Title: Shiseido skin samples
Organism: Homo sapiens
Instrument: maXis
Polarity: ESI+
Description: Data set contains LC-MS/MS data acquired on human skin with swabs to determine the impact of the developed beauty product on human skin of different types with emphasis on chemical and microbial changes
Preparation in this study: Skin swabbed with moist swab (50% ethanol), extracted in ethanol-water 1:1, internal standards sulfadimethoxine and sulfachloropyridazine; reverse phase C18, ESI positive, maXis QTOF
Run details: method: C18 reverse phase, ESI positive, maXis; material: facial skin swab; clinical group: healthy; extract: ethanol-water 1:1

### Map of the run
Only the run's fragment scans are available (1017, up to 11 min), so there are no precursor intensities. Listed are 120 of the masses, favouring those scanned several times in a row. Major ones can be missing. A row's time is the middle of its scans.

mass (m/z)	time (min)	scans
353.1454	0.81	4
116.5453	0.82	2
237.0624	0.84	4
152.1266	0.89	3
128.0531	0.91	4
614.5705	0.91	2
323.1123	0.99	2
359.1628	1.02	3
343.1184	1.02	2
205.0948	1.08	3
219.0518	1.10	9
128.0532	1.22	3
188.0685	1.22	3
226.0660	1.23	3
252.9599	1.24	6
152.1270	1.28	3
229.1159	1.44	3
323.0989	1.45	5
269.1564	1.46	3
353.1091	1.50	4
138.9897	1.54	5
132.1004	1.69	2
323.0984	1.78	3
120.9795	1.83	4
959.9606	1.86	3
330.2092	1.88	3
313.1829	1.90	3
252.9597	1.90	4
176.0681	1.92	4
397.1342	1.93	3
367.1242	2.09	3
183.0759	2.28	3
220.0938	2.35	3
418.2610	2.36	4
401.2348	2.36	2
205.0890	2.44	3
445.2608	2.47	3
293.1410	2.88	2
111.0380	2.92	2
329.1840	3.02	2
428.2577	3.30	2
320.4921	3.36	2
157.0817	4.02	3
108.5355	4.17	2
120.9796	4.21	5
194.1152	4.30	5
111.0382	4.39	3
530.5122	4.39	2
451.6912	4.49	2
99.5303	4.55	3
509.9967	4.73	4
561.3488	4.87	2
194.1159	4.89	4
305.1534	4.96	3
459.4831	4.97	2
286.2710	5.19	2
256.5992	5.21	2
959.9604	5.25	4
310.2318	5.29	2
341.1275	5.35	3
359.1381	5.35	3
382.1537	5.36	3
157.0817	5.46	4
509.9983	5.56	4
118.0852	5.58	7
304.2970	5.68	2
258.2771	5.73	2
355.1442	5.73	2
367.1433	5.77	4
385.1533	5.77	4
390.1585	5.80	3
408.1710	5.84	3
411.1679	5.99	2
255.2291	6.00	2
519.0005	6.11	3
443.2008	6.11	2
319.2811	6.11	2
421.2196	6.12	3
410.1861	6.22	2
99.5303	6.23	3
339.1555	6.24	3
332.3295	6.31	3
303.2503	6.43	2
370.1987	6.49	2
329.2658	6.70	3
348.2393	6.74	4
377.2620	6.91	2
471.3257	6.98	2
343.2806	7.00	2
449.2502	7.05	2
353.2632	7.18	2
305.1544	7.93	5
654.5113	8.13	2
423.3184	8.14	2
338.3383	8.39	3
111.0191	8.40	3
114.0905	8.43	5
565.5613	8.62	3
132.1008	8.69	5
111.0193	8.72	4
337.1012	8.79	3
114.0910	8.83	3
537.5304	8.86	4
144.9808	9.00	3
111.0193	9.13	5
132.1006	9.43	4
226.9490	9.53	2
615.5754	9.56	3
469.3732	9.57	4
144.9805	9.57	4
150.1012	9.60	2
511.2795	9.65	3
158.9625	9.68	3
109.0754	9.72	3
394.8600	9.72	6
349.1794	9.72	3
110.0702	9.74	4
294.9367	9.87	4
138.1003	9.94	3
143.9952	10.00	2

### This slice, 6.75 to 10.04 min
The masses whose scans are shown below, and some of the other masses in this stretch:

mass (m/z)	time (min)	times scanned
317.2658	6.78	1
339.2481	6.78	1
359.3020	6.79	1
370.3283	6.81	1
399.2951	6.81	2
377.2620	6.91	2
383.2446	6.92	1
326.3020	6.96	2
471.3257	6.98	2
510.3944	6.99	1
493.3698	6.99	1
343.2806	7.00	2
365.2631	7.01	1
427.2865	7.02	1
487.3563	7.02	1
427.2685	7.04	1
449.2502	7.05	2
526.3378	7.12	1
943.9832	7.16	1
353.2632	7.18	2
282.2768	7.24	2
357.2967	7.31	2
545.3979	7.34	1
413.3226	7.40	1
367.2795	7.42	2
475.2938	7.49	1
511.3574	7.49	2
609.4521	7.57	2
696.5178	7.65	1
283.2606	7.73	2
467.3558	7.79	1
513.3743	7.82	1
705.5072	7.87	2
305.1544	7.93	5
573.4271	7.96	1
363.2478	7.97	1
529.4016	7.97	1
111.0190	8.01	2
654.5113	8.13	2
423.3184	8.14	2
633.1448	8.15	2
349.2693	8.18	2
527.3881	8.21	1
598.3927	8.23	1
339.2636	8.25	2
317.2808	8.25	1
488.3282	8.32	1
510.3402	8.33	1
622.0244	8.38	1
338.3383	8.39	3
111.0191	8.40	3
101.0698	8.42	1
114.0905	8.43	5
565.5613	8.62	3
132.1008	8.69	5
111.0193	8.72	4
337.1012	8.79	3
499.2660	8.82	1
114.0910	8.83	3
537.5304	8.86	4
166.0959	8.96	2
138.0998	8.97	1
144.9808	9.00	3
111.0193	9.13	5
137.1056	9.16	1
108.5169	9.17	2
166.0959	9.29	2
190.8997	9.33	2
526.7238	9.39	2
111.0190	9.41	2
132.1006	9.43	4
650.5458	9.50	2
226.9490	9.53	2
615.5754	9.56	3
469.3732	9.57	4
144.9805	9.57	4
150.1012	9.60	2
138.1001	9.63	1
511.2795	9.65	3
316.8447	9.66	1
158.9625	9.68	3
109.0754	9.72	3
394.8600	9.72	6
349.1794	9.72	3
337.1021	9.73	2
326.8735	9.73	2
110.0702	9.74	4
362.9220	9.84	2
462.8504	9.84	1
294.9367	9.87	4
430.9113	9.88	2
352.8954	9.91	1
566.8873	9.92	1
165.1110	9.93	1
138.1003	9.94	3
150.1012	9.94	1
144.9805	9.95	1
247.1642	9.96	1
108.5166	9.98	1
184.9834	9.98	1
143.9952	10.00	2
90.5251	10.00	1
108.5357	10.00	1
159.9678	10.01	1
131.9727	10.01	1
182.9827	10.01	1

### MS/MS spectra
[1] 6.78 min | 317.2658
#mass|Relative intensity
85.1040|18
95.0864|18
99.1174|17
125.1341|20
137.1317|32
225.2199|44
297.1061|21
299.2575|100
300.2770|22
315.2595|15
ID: Ion C18H37O4+, likely [M+H]+ of C18H36O4; structure open.
Assigned peaks: 95.0864 C7H11+; 99.1174 C7H15+; 125.1341 C9H17+; 137.1317 C10H17+; 225.2199 C15H29O+ (loss of C3H8O3); 299.2575 C18H35O3+ (loss of H2O)

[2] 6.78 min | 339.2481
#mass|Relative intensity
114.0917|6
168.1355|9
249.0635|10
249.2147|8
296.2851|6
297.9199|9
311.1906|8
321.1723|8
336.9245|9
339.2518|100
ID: Elutes with scan 1, and the two masses fit one molecule, C18H36O4, as [M+H]+ there and [M+Na]+ here. The ion is then C18H36NaO4+.

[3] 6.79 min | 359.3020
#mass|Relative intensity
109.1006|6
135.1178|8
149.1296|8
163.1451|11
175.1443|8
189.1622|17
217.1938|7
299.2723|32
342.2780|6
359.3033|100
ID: Tentative composition C23H39N2O+. This scan alone may not settle the call.
Assigned peaks: 109.1006 C8H13+; 135.1178 C10H15+; 189.1622 C14H21+; 217.1938 C16H25+; 299.2723 C22H35+ (loss of CH4N2O); 342.2780 C23H36NO+ (loss of NH3); 359.3033 precursor

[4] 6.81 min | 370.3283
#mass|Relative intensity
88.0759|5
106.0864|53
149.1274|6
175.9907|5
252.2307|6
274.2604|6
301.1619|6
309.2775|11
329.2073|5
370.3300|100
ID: Ion formula C22H44NO3+; adduct and structure open. This scan alone may not settle the call.
Assigned peaks: 88.0759 C4H10NO+; 106.0864 C4H12NO2+; 252.2307 C16H30NO+; 309.2775 C20H37O2+ (loss of C2H7NO); 370.3300 precursor

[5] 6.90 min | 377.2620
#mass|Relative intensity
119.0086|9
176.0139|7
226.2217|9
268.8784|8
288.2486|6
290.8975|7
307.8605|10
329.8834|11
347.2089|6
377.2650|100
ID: Tentative composition C21H38NaO4+. This ion alone may not settle the call.

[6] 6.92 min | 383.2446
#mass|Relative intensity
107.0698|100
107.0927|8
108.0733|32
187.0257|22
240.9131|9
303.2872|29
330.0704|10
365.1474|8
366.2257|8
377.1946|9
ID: Tentative composition C18H39O6S+. This ion alone may not settle the call.
Assigned peaks: 107.0698 C4H11O3+; 303.2872 C18H39O3+ (loss of SO3)

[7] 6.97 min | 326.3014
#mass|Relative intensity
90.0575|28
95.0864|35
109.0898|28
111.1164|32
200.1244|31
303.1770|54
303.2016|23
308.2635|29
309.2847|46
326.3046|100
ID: Tentative composition C20H40NO2+. This scan alone may not settle the call.

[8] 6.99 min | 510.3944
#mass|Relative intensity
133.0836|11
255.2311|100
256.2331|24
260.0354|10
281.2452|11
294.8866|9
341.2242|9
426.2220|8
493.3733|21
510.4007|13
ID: Ion C26H56NO8+, likely [M+NH4]+ of C26H52O8; structure open. This scan alone may not settle the call.
Assigned peaks: 255.2311 C16H31O2+; 493.3733 C26H53O8+ (loss of NH3); 510.4007 precursor
Candidates for C26H52O8 [M+NH4]+, with the chance of each: CCCCCCCCCCCCCC(=O)OCCOCCOCCOCCOCCOCCO: 0.47; none of these: 0.53

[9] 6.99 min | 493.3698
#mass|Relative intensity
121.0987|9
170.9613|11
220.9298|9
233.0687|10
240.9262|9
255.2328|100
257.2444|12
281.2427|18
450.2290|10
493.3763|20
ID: Appears at about the same time as scan 8, and together they fit one molecule, C26H52O8, as [M+NH4]+ there and [M+H]+ here. So this ion is probably C26H53O8+.
Assigned peaks: 255.2328 C16H31O2+; 493.3763 precursor
Candidates for C26H52O8 [M+H]+, with the chance of each: CCCCCCCCCCCCCC(=O)OCCOCCOCCOCCOCCOCCO: 0.47; none of these: 0.53

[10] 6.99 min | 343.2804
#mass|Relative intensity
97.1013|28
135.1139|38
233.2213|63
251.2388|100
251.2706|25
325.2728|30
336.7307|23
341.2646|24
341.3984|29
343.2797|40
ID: Tentative composition C20H39O4+. This scan alone may not settle the call. Some main peaks are unassigned, so the spectrum may be mixed.

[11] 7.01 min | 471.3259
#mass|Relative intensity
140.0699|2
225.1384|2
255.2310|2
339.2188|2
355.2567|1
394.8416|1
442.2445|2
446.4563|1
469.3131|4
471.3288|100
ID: Tentative composition C24H48NaO7+. This ion alone may not settle the call.

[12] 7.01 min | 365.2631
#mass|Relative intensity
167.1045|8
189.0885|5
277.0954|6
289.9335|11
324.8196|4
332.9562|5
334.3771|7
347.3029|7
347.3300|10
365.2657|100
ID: Ion formula C20H38NaO4+; adduct and structure open. This ion alone may not settle the call.

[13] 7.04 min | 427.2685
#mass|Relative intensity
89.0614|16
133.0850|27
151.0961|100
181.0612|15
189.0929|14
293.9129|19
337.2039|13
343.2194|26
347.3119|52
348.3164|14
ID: Tentatively 2-[2-(2-tetradecoxyethoxy)ethoxy]ethyl hydrogen sulfate, CCCCCCCCCCCCCCOCCOCCOCCOS(=O)(=O)O or a related isomer (C20H42O7S, [M+H]+). Likely class: Organic sulfuric acids and derivatives. This scan alone may not settle the call.
Assigned peaks: 89.0614 C4H9O2+; 133.0850 C6H13O3+; 151.0961 C6H15O4+; 337.2039 C16H33O5S+ (loss of C4H10O2); 347.3119 C20H43O4+ (loss of SO3)

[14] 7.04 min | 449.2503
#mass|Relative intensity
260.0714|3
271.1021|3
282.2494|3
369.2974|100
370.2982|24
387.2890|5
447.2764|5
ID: Comes out with scan 13, and together they fit one molecule, C20H42O7S, as [M+H]+ there and [M+Na]+ here. Tentatively 2-[2-(2-tetradecoxyethoxy)ethoxy]ethyl hydrogen sulfate, CCCCCCCCCCCCCCOCCOCCOCCOS(=O)(=O)O or a related isomer (C20H42O7S, [M+Na]+). Likely class: Organic sulfuric acids and derivatives.
Assigned peaks: 369.2974 C20H42NaO4+ (loss of SO3)

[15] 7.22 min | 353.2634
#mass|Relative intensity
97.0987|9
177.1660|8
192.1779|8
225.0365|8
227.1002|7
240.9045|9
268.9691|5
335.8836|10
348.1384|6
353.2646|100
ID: Tentative composition C19H38NaO4+. This ion alone may not settle the call.

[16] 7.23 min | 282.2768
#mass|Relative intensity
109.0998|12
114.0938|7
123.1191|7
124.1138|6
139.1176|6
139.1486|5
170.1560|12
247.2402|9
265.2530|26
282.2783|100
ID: Probably FA 18:1 amide, C18H35NO, as [M+H]+.
Assigned peaks: 109.0998 C8H13+; 124.1138 C8H14N+; 139.1486 C10H19+; 170.1560 C10H20NO+; 247.2402 C18H31+ (loss of H2O + NH3); 265.2530 C18H33O+ (loss of NH3); 282.2783 precursor

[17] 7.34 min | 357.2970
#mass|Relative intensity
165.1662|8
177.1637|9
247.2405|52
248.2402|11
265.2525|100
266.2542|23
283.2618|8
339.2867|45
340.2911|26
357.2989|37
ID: Ion C21H41O4+, likely [M+H]+ of C21H40O4; structure open.
Assigned peaks: 177.1637 C13H21+; 247.2405 C18H31+; 265.2525 C18H33O+ (loss of C3H8O3); 283.2618 C18H35O2+ (loss of C3H6O2); 339.2867 C21H39O3+ (loss of H2O); 357.2989 precursor

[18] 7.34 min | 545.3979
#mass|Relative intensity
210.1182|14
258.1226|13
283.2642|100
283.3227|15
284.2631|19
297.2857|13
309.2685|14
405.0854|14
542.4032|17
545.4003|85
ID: Tentative composition C28H58NaO8+. This ion alone may not settle the call.

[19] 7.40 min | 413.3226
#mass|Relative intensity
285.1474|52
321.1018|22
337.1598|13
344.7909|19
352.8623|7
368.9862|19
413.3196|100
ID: Ion formula C22H46NaO5+; adduct and structure open. This ion alone may not settle the call. Some main peaks are unassigned, so the spectrum may be mixed.

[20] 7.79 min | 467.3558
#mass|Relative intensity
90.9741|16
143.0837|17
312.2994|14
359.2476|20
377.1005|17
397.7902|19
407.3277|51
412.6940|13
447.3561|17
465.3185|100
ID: Tentative composition C31H47O3+. This scan alone may not settle the call. Some main peaks are unassigned, so the spectrum may be mixed.

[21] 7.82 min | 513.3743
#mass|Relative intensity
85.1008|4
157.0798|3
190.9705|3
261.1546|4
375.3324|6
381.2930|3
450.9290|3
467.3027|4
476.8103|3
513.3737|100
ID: Ion formula C27H54NaO7+; adduct and structure open. This ion alone may not settle the call.

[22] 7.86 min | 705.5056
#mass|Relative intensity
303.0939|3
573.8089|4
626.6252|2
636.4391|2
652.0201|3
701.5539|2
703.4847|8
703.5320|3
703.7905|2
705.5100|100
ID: Tentative composition C36H74NaO11+. This ion alone may not settle the call.

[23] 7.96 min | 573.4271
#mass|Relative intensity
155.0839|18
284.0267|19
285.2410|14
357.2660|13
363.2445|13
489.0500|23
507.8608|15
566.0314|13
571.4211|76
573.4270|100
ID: Tentative composition C30H62NaO8+. This ion alone may not settle the call.

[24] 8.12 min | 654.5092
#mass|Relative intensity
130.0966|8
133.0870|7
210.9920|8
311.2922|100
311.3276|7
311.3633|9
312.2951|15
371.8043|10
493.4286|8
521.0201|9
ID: Tentatively CCCCCCCCCCCCCCCCCC(=O)OCCOCCOCCOCCOCCOCCOCCOCCO or a related isomer (C34H68O10, [M+NH4]+). This scan alone may not settle the call.
Assigned peaks: 311.2922 C20H39O2+; 311.3276 C21H43O+; 493.4286 C31H57O4+

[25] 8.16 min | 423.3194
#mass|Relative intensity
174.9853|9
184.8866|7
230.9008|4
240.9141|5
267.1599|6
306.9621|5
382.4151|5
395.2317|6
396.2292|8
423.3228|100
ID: Tentative composition C27H44NaO2+. This ion alone may not settle the call.

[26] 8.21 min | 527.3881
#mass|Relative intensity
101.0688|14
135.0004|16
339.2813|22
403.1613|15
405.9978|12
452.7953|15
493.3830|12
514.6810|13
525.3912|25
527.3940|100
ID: Tentative composition C28H56NaO7+. This ion alone may not settle the call.

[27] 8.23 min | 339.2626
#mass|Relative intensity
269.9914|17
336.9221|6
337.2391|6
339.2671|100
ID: Tentative composition C22H36NaO+. This ion alone may not settle the call.

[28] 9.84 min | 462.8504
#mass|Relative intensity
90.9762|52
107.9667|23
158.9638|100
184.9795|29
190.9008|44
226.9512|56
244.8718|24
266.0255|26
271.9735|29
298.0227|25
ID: Reads as inorganic or metal-containing ion. This scan alone may not settle the call.

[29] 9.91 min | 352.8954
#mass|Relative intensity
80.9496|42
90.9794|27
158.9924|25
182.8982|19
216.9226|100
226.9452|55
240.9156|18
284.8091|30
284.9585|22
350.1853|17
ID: Reads as inorganic or metal-containing ion. This scan alone may not settle the call.

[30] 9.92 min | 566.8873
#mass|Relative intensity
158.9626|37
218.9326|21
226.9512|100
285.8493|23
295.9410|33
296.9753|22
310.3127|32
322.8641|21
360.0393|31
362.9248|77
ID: Reads as salt cluster ion. This scan alone may not settle the call.

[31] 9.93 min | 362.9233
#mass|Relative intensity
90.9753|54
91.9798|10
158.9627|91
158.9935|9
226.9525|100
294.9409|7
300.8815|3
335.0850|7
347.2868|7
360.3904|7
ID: Reads as salt cluster ion.

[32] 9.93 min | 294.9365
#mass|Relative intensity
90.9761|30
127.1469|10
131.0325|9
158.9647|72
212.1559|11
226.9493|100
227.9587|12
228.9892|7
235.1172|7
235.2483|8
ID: Reads as salt cluster ion.

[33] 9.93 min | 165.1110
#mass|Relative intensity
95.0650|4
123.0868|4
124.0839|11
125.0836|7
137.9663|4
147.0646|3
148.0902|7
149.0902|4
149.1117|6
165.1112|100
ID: Tentative composition C6H14N4Na+. This scan alone may not settle the call.

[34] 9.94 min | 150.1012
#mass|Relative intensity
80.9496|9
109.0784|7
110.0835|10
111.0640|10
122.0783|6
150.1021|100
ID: Tentative composition C8H12N3+. This scan alone may not settle the call.

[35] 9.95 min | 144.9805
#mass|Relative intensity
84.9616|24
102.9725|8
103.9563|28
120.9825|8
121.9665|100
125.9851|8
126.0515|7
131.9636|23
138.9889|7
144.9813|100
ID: Reads as inorganic or metal-containing ion.

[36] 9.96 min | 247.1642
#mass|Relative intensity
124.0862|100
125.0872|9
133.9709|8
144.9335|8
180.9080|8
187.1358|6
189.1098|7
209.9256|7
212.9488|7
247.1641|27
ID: Tentative composition C12H19N6+. This scan alone may not settle the call.
Assigned peaks: 124.0862 C6H10N3+; 247.1641 precursor

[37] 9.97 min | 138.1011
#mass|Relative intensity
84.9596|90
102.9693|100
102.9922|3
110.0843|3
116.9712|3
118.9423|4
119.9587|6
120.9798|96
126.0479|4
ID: Reads as inorganic or metal-containing ion.

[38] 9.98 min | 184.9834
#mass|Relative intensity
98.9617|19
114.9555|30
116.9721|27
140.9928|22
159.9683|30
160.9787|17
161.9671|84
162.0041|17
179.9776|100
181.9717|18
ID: Reads as inorganic or metal-containing ion. This scan alone may not settle the call.

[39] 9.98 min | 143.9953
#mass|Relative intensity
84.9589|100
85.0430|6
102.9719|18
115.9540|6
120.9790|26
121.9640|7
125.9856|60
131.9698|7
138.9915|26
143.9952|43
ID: Reads as inorganic or metal-containing ion.

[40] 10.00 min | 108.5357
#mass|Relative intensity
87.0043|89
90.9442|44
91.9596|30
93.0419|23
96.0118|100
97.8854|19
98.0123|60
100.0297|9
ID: Reads as inorganic or metal-containing ion. This scan alone may not settle the call.

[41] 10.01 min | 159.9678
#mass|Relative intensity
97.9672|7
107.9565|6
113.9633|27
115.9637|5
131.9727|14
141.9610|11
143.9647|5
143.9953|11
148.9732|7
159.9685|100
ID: Reads as inorganic or metal-containing ion. This scan alone may not settle the call.

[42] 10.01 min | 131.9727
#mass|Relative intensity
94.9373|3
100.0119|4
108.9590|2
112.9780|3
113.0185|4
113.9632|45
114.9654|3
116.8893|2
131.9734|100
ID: Reads as inorganic or metal-containing ion. This scan alone may not settle the call.

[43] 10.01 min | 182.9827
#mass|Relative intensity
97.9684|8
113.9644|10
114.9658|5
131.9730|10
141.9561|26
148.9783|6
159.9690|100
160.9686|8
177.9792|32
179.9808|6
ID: Reads as inorganic or metal-containing ion.

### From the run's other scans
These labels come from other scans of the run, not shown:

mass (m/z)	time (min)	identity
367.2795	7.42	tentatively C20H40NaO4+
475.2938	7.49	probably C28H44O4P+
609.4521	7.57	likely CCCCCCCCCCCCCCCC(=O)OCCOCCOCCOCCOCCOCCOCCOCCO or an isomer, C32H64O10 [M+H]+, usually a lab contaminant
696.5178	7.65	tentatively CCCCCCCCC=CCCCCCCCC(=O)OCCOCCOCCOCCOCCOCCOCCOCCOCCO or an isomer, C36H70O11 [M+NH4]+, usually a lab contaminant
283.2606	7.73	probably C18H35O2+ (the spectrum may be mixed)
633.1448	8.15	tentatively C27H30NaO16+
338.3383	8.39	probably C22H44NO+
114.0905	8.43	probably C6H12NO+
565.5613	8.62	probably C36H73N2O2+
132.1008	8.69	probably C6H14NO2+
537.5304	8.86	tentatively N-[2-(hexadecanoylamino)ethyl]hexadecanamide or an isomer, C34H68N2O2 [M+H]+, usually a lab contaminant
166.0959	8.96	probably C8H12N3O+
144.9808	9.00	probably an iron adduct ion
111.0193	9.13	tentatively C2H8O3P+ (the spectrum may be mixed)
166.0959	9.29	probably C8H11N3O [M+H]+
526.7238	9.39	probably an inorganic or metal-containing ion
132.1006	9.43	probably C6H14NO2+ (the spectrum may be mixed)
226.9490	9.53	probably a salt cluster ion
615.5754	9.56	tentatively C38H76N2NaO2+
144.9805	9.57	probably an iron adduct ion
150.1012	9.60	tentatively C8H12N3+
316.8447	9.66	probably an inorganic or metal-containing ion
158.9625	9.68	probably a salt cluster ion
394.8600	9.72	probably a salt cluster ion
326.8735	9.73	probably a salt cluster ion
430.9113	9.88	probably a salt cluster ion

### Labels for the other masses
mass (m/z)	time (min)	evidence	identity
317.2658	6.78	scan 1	probably C18H36O4 [M+H]+
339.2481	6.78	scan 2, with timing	probably [M+Na]+ of the molecule that gives 317.2658 (C18H36O4)
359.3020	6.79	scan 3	tentatively C23H39N2O+
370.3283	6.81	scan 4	probably C22H44NO3+
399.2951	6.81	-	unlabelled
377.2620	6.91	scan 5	tentatively C21H38NaO4+
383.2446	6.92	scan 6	tentatively C18H39O6S+
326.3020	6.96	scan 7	tentatively C20H40NO2+
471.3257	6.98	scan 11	tentatively C24H48NaO7+
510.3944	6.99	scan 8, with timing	probably [M+NH4]+ of the molecule that gives 493.3698 (C26H52O8)
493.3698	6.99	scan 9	probably C26H52O8 [M+H]+
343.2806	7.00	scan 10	tentatively C20H39O4+ (the spectrum may be mixed)
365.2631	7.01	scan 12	probably C20H38NaO4+
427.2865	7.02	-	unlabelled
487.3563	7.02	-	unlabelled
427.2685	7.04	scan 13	tentatively 2-[2-(2-tetradecoxyethoxy)ethoxy]ethyl hydrogen sulfate or an isomer, C20H42O7S [M+H]+, usually a lab contaminant
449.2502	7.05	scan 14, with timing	probably [M+Na]+ of the molecule that gives 427.2685 (C20H42O7S), usually a lab contaminant
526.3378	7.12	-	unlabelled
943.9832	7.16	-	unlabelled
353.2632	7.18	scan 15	tentatively C19H38NaO4+
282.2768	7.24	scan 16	likely FA 18:1 amide, C18H35NO [M+H]+, usually a lab contaminant
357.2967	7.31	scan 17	probably C21H40O4 [M+H]+
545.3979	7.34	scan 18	tentatively C28H58NaO8+
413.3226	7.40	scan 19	probably C22H46NaO5+ (the spectrum may be mixed)
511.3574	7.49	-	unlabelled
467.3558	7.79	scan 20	tentatively C31H47O3+ (the spectrum may be mixed)
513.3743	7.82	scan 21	probably C27H54NaO7+
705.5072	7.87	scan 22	tentatively C36H74NaO11+
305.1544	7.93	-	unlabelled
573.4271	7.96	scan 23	tentatively C30H62NaO8+
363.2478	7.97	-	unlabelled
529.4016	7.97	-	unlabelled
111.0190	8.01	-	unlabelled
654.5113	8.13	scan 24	tentatively CCCCCCCCCCCCCCCCCC(=O)OCCOCCOCCOCCOCCOCCOCCOCCO or an isomer, C34H68O10 [M+NH4]+, usually a lab contaminant
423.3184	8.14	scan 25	tentatively C27H44NaO2+
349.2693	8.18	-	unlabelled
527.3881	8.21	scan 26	tentatively C28H56NaO7+
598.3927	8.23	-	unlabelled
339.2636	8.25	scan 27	tentatively C22H36NaO+
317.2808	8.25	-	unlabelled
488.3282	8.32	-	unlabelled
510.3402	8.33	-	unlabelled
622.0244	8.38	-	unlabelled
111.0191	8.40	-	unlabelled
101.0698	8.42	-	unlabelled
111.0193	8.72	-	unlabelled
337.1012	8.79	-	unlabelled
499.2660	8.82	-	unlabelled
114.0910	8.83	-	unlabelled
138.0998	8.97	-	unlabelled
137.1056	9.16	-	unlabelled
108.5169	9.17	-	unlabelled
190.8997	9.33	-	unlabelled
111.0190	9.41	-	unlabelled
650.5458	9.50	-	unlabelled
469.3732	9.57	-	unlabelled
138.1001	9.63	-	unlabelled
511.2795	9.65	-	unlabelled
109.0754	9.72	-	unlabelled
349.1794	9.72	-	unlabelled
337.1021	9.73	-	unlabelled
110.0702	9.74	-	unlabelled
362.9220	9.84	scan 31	probably a salt cluster ion
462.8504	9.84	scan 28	probably an inorganic or metal-containing ion
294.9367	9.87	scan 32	probably a salt cluster ion
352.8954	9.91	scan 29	probably an inorganic or metal-containing ion
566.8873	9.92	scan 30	probably a salt cluster ion
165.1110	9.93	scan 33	tentatively C6H14N4Na+
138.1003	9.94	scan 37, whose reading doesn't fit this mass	unlabelled
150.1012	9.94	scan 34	tentatively C8H12N3+
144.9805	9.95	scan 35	probably an inorganic or metal-containing ion
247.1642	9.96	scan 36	tentatively C12H19N6+
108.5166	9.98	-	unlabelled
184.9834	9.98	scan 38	probably an inorganic or metal-containing ion
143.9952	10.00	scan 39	probably an inorganic or metal-containing ion
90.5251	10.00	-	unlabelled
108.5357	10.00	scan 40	probably an inorganic or metal-containing ion
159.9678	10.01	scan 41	probably an inorganic or metal-containing ion
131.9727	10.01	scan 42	probably an inorganic or metal-containing ion
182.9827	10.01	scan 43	probably an inorganic or metal-containing ion

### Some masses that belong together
- At 6.78 min, 2 masses probably come from one molecule, C18H36O4: 317.2658 [M+H]+ and 339.2481 [M+Na]+.
- At 6.99 min, 2 masses probably come from one molecule, C26H52O8: 493.3698 [M+H]+ and 510.3944 [M+NH4]+.
- At 7.04 min, 2 masses probably come from one molecule, tentatively 2-[2-(2-tetradecoxyethoxy)ethoxy]ethyl hydrogen sulfate or an isomer (C20H42O7S), usually a lab contaminant: 427.2685 [M+H]+ and 449.2502 [M+Na]+.